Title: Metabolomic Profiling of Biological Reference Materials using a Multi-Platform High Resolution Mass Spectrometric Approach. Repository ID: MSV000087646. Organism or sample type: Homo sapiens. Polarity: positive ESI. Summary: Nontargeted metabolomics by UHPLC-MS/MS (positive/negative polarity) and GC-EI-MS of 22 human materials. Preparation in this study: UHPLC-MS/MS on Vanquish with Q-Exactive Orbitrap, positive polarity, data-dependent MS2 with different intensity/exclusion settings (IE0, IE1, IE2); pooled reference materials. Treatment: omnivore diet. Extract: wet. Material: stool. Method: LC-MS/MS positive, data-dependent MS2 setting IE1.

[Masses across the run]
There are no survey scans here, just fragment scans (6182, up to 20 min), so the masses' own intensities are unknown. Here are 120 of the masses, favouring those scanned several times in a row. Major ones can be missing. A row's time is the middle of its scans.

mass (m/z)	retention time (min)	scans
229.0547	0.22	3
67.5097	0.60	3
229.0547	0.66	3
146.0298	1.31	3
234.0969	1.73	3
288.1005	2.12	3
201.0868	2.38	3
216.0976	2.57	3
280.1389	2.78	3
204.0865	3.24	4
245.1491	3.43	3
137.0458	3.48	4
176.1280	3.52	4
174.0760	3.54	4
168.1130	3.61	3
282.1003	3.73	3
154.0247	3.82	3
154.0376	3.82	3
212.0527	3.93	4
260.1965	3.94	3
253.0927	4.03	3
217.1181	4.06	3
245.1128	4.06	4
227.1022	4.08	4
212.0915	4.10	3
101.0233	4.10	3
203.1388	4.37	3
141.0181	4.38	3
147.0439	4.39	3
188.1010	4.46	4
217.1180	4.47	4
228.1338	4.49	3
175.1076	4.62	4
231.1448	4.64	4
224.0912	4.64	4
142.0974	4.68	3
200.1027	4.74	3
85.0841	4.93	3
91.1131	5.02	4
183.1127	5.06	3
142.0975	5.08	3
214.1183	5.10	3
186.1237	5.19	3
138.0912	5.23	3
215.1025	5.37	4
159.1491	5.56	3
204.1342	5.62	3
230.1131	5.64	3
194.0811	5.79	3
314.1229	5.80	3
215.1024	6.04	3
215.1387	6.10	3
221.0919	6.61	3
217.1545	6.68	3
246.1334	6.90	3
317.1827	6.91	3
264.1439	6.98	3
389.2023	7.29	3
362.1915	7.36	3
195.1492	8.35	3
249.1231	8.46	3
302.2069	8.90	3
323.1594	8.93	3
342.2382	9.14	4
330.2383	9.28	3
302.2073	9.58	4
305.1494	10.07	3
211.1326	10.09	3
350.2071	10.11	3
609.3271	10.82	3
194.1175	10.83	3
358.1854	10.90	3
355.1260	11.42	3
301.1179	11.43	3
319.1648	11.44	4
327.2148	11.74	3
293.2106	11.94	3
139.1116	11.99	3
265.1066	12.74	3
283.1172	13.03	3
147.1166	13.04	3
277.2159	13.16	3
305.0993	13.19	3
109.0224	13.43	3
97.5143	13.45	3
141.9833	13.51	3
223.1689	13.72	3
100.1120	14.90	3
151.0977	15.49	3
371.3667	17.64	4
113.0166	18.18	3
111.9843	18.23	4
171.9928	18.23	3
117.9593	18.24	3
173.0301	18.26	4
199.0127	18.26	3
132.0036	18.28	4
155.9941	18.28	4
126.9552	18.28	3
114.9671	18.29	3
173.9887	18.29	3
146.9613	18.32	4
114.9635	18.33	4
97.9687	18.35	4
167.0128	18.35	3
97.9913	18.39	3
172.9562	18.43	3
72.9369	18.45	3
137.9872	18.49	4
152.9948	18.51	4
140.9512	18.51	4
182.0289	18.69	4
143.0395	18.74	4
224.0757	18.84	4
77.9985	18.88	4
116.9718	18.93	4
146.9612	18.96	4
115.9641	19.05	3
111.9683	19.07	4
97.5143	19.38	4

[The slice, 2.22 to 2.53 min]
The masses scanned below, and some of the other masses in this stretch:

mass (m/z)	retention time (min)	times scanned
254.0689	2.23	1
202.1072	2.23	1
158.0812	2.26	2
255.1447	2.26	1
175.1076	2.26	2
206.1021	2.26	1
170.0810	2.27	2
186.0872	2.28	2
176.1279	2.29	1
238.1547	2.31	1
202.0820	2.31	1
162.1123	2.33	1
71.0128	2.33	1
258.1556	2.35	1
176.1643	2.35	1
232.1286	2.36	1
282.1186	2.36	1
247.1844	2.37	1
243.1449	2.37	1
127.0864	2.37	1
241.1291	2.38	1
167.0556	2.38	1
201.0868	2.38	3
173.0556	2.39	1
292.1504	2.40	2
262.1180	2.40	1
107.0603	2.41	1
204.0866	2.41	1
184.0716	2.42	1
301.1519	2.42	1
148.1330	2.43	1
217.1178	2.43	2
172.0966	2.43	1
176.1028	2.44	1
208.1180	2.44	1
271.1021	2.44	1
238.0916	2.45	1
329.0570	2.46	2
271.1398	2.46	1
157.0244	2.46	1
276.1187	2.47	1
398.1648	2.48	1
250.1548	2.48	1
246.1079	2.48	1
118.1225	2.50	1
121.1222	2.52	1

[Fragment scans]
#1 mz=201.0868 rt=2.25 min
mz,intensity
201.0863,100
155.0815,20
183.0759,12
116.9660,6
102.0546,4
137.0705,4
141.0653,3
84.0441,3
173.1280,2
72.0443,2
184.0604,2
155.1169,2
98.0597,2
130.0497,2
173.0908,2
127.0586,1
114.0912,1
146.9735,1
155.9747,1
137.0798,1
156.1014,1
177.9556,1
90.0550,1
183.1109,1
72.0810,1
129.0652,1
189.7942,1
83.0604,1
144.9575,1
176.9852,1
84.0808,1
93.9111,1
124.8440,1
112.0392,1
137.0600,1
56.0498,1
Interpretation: Fragments: 183.0759 C8H11N2O3+, 155.0815 C7H11N2O2+, 102.0546 C4H8NO2+. The ion is C8H13N2O4+. Likely class: Carboxylic acids and derivatives.

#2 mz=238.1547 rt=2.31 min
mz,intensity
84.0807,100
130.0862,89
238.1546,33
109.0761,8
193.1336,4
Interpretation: Fragment formulas: 193.1336 C11H17N2O+, 130.0862 C6H12NO2+, 109.0761 C6H9N2+, 84.0807 C5H10N+. [M+H]+ of C12H19N3O2; best candidate, uncertain: 2-amino-6-(pyridin-2-ylmethylamino)hexanoic acid, NC(CCCCNCc1ccccn1)C(=O)O. Likely class: Carboxylic acids and derivatives.
Possible structures for C12H19N3O2 [M+H]+ (probability):
2-amino-6-(pyridin-2-ylmethylamino)hexanoic acid, NC(CCCCNCc1ccccn1)C(=O)O: 0.69
other: 0.31

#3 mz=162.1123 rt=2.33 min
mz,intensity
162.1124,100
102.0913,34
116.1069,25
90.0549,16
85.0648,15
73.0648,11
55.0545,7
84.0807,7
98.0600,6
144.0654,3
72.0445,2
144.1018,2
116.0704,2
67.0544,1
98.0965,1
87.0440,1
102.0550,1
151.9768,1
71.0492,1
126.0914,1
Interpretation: Fragments: 116.1069 C6H14NO+, 102.0913 C5H12NO+. The ion is C7H16NO3+. Likely class: Carboxylic acids and derivatives.

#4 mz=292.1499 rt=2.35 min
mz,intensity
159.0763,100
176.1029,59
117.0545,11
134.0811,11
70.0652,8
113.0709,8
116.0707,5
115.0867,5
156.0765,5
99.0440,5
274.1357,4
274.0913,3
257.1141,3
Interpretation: Peaks explained: 176.1029 C6H14N3O3+, 159.0763 C6H11N2O3+, 117.0545 C5H9O3+. Best formula C11H21N3O6 as [M+H]+; not identified further.

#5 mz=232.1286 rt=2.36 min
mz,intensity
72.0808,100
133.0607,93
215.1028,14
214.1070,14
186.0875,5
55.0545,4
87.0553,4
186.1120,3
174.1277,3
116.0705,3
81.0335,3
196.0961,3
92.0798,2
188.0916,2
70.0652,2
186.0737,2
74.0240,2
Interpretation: Assigned ions: 215.1028 C9H15N2O4+, 186.0875 C7H12N3O3+, 133.0607 C4H9N2O3+, 72.0808 C4H10N+. Ion C9H18N3O4+, likely [M+H]+ of C9H17N3O4; structure open. Likely class: Carboxylic acids and derivatives.
Possible structures for C9H17N3O4 [M+H]+ (probability):
H-Val-Asn-OH, CC(C)C(N)C(=O)NC(CC(N)=O)C(=O)O: 0.48
other: 0.52

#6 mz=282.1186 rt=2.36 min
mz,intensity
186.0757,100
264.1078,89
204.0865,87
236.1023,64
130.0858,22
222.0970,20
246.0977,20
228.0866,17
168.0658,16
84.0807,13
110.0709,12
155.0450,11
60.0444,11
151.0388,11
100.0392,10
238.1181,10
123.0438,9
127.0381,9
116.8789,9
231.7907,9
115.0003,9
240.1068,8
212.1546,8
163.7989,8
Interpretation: Comes out with scan 2, and the two masses fit one molecule, C12H19N3O2, as [M+H]+ there and [M+2Na-H]+ here. Without that clue: Fragments: 264.1078 C10H18NO7+, 204.0865 C8H14NO5+, 186.0757 C8H12NO4+, 130.0858 C6H12NO2+. Ion C10H20NO8+, likely [M+H]+ of C10H19NO8; structure open.
Possible structures for C10H19NO8 [M+H]+ (probability):
4-acetamido-3,5,6,7,8-pentahydroxyoctanoic acid, CC(=O)NC(C(O)CC(=O)O)C(O)C(O)C(O)CO: 0.18
other: 0.82

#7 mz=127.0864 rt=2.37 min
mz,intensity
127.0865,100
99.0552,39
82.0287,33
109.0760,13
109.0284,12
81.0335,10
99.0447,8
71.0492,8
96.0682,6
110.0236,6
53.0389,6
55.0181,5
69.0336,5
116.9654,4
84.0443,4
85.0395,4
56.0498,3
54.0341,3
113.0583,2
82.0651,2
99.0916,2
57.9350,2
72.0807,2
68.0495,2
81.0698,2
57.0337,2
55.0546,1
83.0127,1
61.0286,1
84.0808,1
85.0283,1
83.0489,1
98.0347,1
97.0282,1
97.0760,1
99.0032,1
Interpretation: Fragments: 109.0760 C6H9N2+, 99.0552 C4H7N2O+, 82.0287 C4H4NO+, 81.0335 C5H5O+. The ion is C6H11N2O+.

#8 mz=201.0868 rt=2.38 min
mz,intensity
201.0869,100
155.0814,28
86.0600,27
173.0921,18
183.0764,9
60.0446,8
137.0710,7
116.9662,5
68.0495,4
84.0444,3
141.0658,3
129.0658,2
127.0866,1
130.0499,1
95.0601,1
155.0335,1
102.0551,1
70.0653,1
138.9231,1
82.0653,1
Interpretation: Assigned product ions: 173.0921 C7H13N2O3+, 155.0814 C7H11N2O2+, 86.0600 C4H8NO+. Ion C8H13N2O4+, likely [M+H]+ of C8H12N2O4; structure open. Likely class: Carboxylic acids and derivatives.
Possible structures (probability):
O=C1C(CO)N=C(O)C2CC(O)CN12 as [M+H]+: 0.27
1-acetyl-3-(hydroxymethyl)-6-methylpiperazine-2,5-dione, CC(=O)N1C(=O)C(CO)NC(=O)C1C as [M+H]+: 0.04
Serinyl-Hydroxyproline, NC(CO)C(=O)N1CC(O)CC1C(=O)O as [M+H-H2O]+: 0.04
Hydroxyprolyl-Serine, O=C(O)C(CO)NC(=O)C1CC(O)CN1 as [M+H-H2O]+: 0.03
other: 0.62

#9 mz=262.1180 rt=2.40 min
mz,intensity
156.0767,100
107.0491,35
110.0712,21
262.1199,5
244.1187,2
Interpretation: Fragments: 156.0767 C6H10N3O2+, 107.0491 C7H7O+. Ion C13H16N3O3+, likely [M+H]+ of C13H15N3O3; structure open.

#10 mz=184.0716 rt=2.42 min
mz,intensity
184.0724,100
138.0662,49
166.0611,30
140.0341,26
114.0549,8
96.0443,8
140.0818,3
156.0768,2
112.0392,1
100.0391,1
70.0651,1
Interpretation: Fragment formulas: 166.0611 C7H8N3O2+, 140.0818 C6H10N3O+, 140.0341 C6H6NO3+, 138.0662 C6H8N3O+, 114.0549 C5H8NO2+, 96.0443 C5H6NO+. Ion C7H10N3O3+, likely [M+H]+ of C7H9N3O3; structure open.

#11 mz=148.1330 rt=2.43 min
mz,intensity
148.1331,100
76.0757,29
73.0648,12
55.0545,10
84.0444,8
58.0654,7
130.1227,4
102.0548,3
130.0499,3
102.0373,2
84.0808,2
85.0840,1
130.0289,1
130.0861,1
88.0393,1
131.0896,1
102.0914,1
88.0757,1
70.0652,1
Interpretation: Assigned ions: 130.1227 C7H16NO+, 84.0808 C5H10N+, 76.0757 C3H10NO+, 73.0648 C4H9O+, 58.0654 C3H8N+, 55.0545 C4H7+. Ion C7H18NO2+, likely [M+H]+ of C7H17NO2; structure open.
Possible structures for C7H17NO2 [M+H]+ (probability):
4-(3-hydroxypropylamino)butan-1-ol, OCCCCNCCCO: 0.32
3-(3-hydroxypropylamino)butan-1-ol, CC(CCO)NCCCO: 0.03
other: 0.65

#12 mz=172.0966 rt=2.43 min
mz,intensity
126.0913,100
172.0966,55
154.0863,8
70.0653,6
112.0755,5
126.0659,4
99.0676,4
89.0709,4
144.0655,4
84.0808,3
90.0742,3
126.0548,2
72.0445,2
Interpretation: Fragments: 154.0863 C8H12NO2+, 126.0913 C7H12NO+, 112.0755 C6H10NO+, 70.0653 C4H8N+. The ion is C8H14NO3+.

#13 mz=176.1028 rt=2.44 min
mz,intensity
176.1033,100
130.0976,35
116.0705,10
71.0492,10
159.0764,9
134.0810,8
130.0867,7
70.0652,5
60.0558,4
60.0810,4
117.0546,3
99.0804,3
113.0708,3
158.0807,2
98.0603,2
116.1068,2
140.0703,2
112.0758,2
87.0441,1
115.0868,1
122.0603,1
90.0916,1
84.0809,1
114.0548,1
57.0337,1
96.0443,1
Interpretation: Fragment formulas: 130.0976 C5H12N3O+, 116.0705 C5H10NO2+. The ion is C6H14N3O3+.

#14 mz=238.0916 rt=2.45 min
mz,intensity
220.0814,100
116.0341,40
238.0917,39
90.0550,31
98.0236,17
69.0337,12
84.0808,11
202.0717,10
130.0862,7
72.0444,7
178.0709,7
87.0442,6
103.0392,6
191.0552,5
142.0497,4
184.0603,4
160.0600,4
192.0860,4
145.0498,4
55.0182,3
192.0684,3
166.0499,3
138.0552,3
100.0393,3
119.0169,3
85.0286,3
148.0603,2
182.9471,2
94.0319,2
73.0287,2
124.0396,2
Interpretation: Ion C8H16NO7+, likely [M+H]+ of C8H15NO7; structure open. Likely class: Carboxylic acids and derivatives.

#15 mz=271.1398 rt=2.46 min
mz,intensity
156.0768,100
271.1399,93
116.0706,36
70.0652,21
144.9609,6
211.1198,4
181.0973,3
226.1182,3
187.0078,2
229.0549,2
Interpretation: Assigned product ions: 156.0768 C6H10N3O2+, 116.0706 C5H10NO2+, 70.0652 C4H8N+. Ion C11H19N4O4+, likely [M+H]+ of C11H18N4O4; structure open. Likely class: Carboxylic acids and derivatives.

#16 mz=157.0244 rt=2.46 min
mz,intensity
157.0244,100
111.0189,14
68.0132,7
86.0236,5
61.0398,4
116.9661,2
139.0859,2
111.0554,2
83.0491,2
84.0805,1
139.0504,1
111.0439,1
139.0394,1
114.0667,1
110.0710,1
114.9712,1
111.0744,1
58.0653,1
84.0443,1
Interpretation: Fragments: 111.0189 C4H3N2O2+, 86.0236 C3H4NO2+, 68.0132 C3H2NO+. Ion C5H5N2O4+, likely [M+H]+ of C5H4N2O4; structure open. Likely class: Diazines.
Possible structures for C5H4N2O4 [M+H]+ (probability):
Orotic acid, O=C(O)c1cc(O)nc(O)n1: 0.35
5-hydroxy-6-oxo-1H-pyrimidine-2-carboxylic acid, O=C(O)c1ncc(O)c(=O)[nH]1: 0.07
4,6-dioxo-1H-pyrimidine-2-carboxylic acid, O=C1CC(=O)NC(C(=O)O)=N1 (in silico): 0.03
other: 0.55

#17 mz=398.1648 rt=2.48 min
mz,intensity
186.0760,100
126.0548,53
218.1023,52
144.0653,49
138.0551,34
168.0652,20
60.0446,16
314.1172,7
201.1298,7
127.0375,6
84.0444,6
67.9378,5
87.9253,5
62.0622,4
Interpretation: Fragment formulas: 218.1023 C9H16NO5+, 186.0760 C8H12NO4+, 126.0548 C6H8NO2+. Ion C15H28NO11+, likely [M+H]+ of C15H27NO11; structure open. Likely class: Organooxygen compounds.
Possible structures for C15H27NO11 [M+H]+ (probability):
COC1OC(CO)C(O)C(OC2OC(CO)C(O)C(O)C2O)C1NC(C)=O: 0.14
COC1C(O)C(CO)OC(OC2C(CO)OC(O)C(O)C2O)C1NC(C)=O: 0.03
other: 0.83

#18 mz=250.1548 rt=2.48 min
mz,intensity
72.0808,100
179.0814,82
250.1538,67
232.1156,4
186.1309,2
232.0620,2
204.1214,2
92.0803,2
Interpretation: Ion C13H20N3O2+, likely [M+H]+ of C13H19N3O2; structure open.

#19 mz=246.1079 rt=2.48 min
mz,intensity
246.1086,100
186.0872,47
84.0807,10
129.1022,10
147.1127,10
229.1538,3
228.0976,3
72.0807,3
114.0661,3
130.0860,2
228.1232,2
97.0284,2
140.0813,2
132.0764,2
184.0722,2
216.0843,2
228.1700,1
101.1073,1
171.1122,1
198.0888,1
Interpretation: Fragment formulas: 186.0872 C7H12N3O3+, 147.1127 C6H15N2O2+, 129.1022 C6H13N2O+, 84.0807 C5H10N+. Best ion formula, uncertain: C9H16N3O5+.

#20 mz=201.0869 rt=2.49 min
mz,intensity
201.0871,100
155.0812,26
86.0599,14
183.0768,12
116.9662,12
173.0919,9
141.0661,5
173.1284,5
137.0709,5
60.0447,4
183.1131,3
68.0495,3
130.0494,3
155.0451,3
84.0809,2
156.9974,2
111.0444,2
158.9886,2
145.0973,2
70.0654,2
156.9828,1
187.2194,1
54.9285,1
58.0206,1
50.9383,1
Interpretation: Fragments: 183.0768 C8H11N2O3+, 155.0812 C7H11N2O2+, 86.0599 C4H8NO+. The ion is C8H13N2O4+. Likely class: Carboxylic acids and derivatives.

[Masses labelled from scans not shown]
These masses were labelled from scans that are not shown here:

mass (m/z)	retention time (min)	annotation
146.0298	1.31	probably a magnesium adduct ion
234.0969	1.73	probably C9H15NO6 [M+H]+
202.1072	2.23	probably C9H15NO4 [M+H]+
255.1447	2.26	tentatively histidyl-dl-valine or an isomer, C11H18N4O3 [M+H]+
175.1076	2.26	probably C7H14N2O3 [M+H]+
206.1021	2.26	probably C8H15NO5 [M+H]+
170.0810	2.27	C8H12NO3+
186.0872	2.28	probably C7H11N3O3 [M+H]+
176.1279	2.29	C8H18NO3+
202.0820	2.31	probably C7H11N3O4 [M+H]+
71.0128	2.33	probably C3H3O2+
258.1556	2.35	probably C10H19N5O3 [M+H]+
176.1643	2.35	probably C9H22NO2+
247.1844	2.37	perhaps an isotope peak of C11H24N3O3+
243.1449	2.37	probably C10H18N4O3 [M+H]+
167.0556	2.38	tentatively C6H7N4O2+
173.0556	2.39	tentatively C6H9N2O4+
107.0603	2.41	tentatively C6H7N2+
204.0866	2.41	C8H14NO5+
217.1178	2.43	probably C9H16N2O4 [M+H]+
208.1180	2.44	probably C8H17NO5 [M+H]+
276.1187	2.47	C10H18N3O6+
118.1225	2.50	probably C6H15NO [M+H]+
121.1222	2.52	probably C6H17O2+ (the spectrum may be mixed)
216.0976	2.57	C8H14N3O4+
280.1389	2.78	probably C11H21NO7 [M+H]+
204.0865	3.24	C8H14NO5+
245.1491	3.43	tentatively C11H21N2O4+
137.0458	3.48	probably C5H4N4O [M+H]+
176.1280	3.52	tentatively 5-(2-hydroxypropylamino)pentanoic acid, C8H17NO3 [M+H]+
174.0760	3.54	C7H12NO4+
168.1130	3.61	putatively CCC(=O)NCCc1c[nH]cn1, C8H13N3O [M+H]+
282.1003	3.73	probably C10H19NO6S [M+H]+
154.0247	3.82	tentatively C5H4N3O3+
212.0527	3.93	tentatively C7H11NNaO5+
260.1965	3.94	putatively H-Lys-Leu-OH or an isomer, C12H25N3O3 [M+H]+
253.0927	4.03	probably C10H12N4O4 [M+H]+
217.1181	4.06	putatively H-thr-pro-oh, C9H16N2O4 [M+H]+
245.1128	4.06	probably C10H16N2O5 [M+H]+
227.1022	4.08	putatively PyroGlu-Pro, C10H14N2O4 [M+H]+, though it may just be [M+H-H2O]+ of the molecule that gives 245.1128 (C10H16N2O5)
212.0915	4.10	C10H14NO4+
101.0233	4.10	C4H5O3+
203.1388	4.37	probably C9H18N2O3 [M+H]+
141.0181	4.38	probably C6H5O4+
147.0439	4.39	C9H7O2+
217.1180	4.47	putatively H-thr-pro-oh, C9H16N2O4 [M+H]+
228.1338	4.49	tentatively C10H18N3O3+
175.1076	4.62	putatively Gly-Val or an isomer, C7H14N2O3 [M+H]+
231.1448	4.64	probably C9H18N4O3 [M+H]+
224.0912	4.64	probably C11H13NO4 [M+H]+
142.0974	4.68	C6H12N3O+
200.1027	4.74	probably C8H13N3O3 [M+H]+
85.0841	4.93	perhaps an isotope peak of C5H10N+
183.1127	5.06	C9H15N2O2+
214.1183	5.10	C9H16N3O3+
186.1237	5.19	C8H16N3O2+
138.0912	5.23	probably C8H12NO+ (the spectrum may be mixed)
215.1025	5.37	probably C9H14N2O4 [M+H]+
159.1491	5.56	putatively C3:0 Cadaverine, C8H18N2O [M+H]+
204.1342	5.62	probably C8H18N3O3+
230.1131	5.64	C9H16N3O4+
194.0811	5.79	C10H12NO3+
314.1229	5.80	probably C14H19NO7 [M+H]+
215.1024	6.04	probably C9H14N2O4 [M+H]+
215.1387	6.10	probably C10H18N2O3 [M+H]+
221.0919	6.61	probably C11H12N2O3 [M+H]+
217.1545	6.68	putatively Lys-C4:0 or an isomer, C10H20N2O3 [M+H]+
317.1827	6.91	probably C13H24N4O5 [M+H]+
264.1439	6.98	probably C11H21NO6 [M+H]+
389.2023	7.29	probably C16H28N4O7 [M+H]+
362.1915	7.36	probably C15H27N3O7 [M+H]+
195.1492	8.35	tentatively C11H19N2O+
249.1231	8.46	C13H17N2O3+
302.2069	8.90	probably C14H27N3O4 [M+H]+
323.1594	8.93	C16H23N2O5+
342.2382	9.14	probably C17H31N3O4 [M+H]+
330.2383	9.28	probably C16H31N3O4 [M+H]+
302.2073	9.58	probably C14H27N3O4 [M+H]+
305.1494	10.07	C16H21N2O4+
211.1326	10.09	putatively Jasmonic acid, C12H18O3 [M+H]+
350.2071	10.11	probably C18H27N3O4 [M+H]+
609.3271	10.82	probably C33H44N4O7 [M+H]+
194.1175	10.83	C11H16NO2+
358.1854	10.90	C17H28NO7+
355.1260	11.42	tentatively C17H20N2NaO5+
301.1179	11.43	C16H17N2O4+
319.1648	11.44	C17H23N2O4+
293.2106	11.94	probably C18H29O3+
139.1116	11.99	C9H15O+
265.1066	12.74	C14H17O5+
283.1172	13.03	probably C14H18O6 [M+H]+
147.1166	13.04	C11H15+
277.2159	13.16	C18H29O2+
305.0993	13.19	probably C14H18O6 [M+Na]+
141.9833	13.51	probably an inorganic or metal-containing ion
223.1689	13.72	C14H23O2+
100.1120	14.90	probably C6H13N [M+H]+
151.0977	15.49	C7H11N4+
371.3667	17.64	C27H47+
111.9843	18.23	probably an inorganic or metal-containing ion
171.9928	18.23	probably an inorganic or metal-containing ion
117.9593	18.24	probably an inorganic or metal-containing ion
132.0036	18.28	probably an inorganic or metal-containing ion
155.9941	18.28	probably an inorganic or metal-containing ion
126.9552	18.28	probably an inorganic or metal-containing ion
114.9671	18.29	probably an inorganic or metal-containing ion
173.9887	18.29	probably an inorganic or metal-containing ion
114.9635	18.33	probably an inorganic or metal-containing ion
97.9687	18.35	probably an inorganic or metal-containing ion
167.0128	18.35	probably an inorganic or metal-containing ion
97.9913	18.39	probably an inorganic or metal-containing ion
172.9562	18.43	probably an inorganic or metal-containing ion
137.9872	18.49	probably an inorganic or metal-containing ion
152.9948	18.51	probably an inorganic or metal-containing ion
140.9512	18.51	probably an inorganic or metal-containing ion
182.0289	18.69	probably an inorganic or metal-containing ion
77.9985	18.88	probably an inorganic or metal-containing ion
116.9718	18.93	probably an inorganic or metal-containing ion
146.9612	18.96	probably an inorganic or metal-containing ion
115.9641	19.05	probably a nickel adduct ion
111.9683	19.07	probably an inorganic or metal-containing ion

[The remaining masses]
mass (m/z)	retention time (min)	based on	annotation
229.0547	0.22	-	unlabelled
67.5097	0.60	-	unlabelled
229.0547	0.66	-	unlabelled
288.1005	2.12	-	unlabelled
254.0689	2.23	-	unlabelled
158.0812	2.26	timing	probably [M+H-NH3]+ of the molecule that gives 175.1076 (C7H14N2O3)
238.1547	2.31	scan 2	tentatively 2-amino-6-(pyridin-2-ylmethylamino)hexanoic acid, C12H19N3O2 [M+H]+
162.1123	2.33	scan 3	C7H16NO3+
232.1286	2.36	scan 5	probably C9H17N3O4 [M+H]+
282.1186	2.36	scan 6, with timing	probably C10H19NO8 [M+H]+, though it may just be [M+2Na-H]+ of the molecule that gives 238.1547 (C12H19N3O2)
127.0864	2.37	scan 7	C6H11N2O+
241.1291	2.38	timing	probably [M+H-NH3]+ of the molecule that gives 258.1556 (C10H19N5O3)
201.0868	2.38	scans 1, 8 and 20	probably C8H12N2O4 [M+H]+
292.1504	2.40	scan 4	probably C11H21N3O6 [M+H]+
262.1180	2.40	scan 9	probably C13H15N3O3 [M+H]+
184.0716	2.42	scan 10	probably C7H9N3O3 [M+H]+
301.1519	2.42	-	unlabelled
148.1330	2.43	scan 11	probably C7H17NO2 [M+H]+
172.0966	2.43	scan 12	C8H14NO3+
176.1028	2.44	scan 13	C6H14N3O3+
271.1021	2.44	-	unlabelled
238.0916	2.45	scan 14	probably C8H15NO7 [M+H]+
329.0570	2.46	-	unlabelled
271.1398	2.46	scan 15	probably C11H18N4O4 [M+H]+
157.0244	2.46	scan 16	probably C5H4N2O4 [M+H]+
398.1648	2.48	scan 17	probably C15H27NO11 [M+H]+
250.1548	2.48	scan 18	probably C13H19N3O2 [M+H]+
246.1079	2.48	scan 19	tentatively C9H16N3O5+
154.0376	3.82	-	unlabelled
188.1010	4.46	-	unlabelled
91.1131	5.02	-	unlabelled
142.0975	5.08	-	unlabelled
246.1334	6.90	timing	probably [M+H-H2O]+ of the molecule that gives 264.1439 (C11H21NO6)
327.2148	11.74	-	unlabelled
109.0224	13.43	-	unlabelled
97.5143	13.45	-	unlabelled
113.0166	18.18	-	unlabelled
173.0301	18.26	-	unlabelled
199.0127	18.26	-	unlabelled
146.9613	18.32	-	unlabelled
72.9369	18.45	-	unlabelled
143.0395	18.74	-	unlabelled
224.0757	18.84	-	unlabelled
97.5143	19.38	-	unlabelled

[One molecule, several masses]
- At 2.26 min, 2 masses probably come from one molecule, C7H14N2O3: 175.1076 [M+H]+ and 158.0812 [M+H-NH3]+.
- At 2.35 min, 2 masses probably come from one molecule, C10H19N5O3: 258.1556 [M+H]+ and 241.1291 [M+H-NH3]+.
- At 6.98 min, 2 masses probably come from one molecule, C11H21NO6: 264.1439 [M+H]+ and 246.1334 [M+H-H2O]+.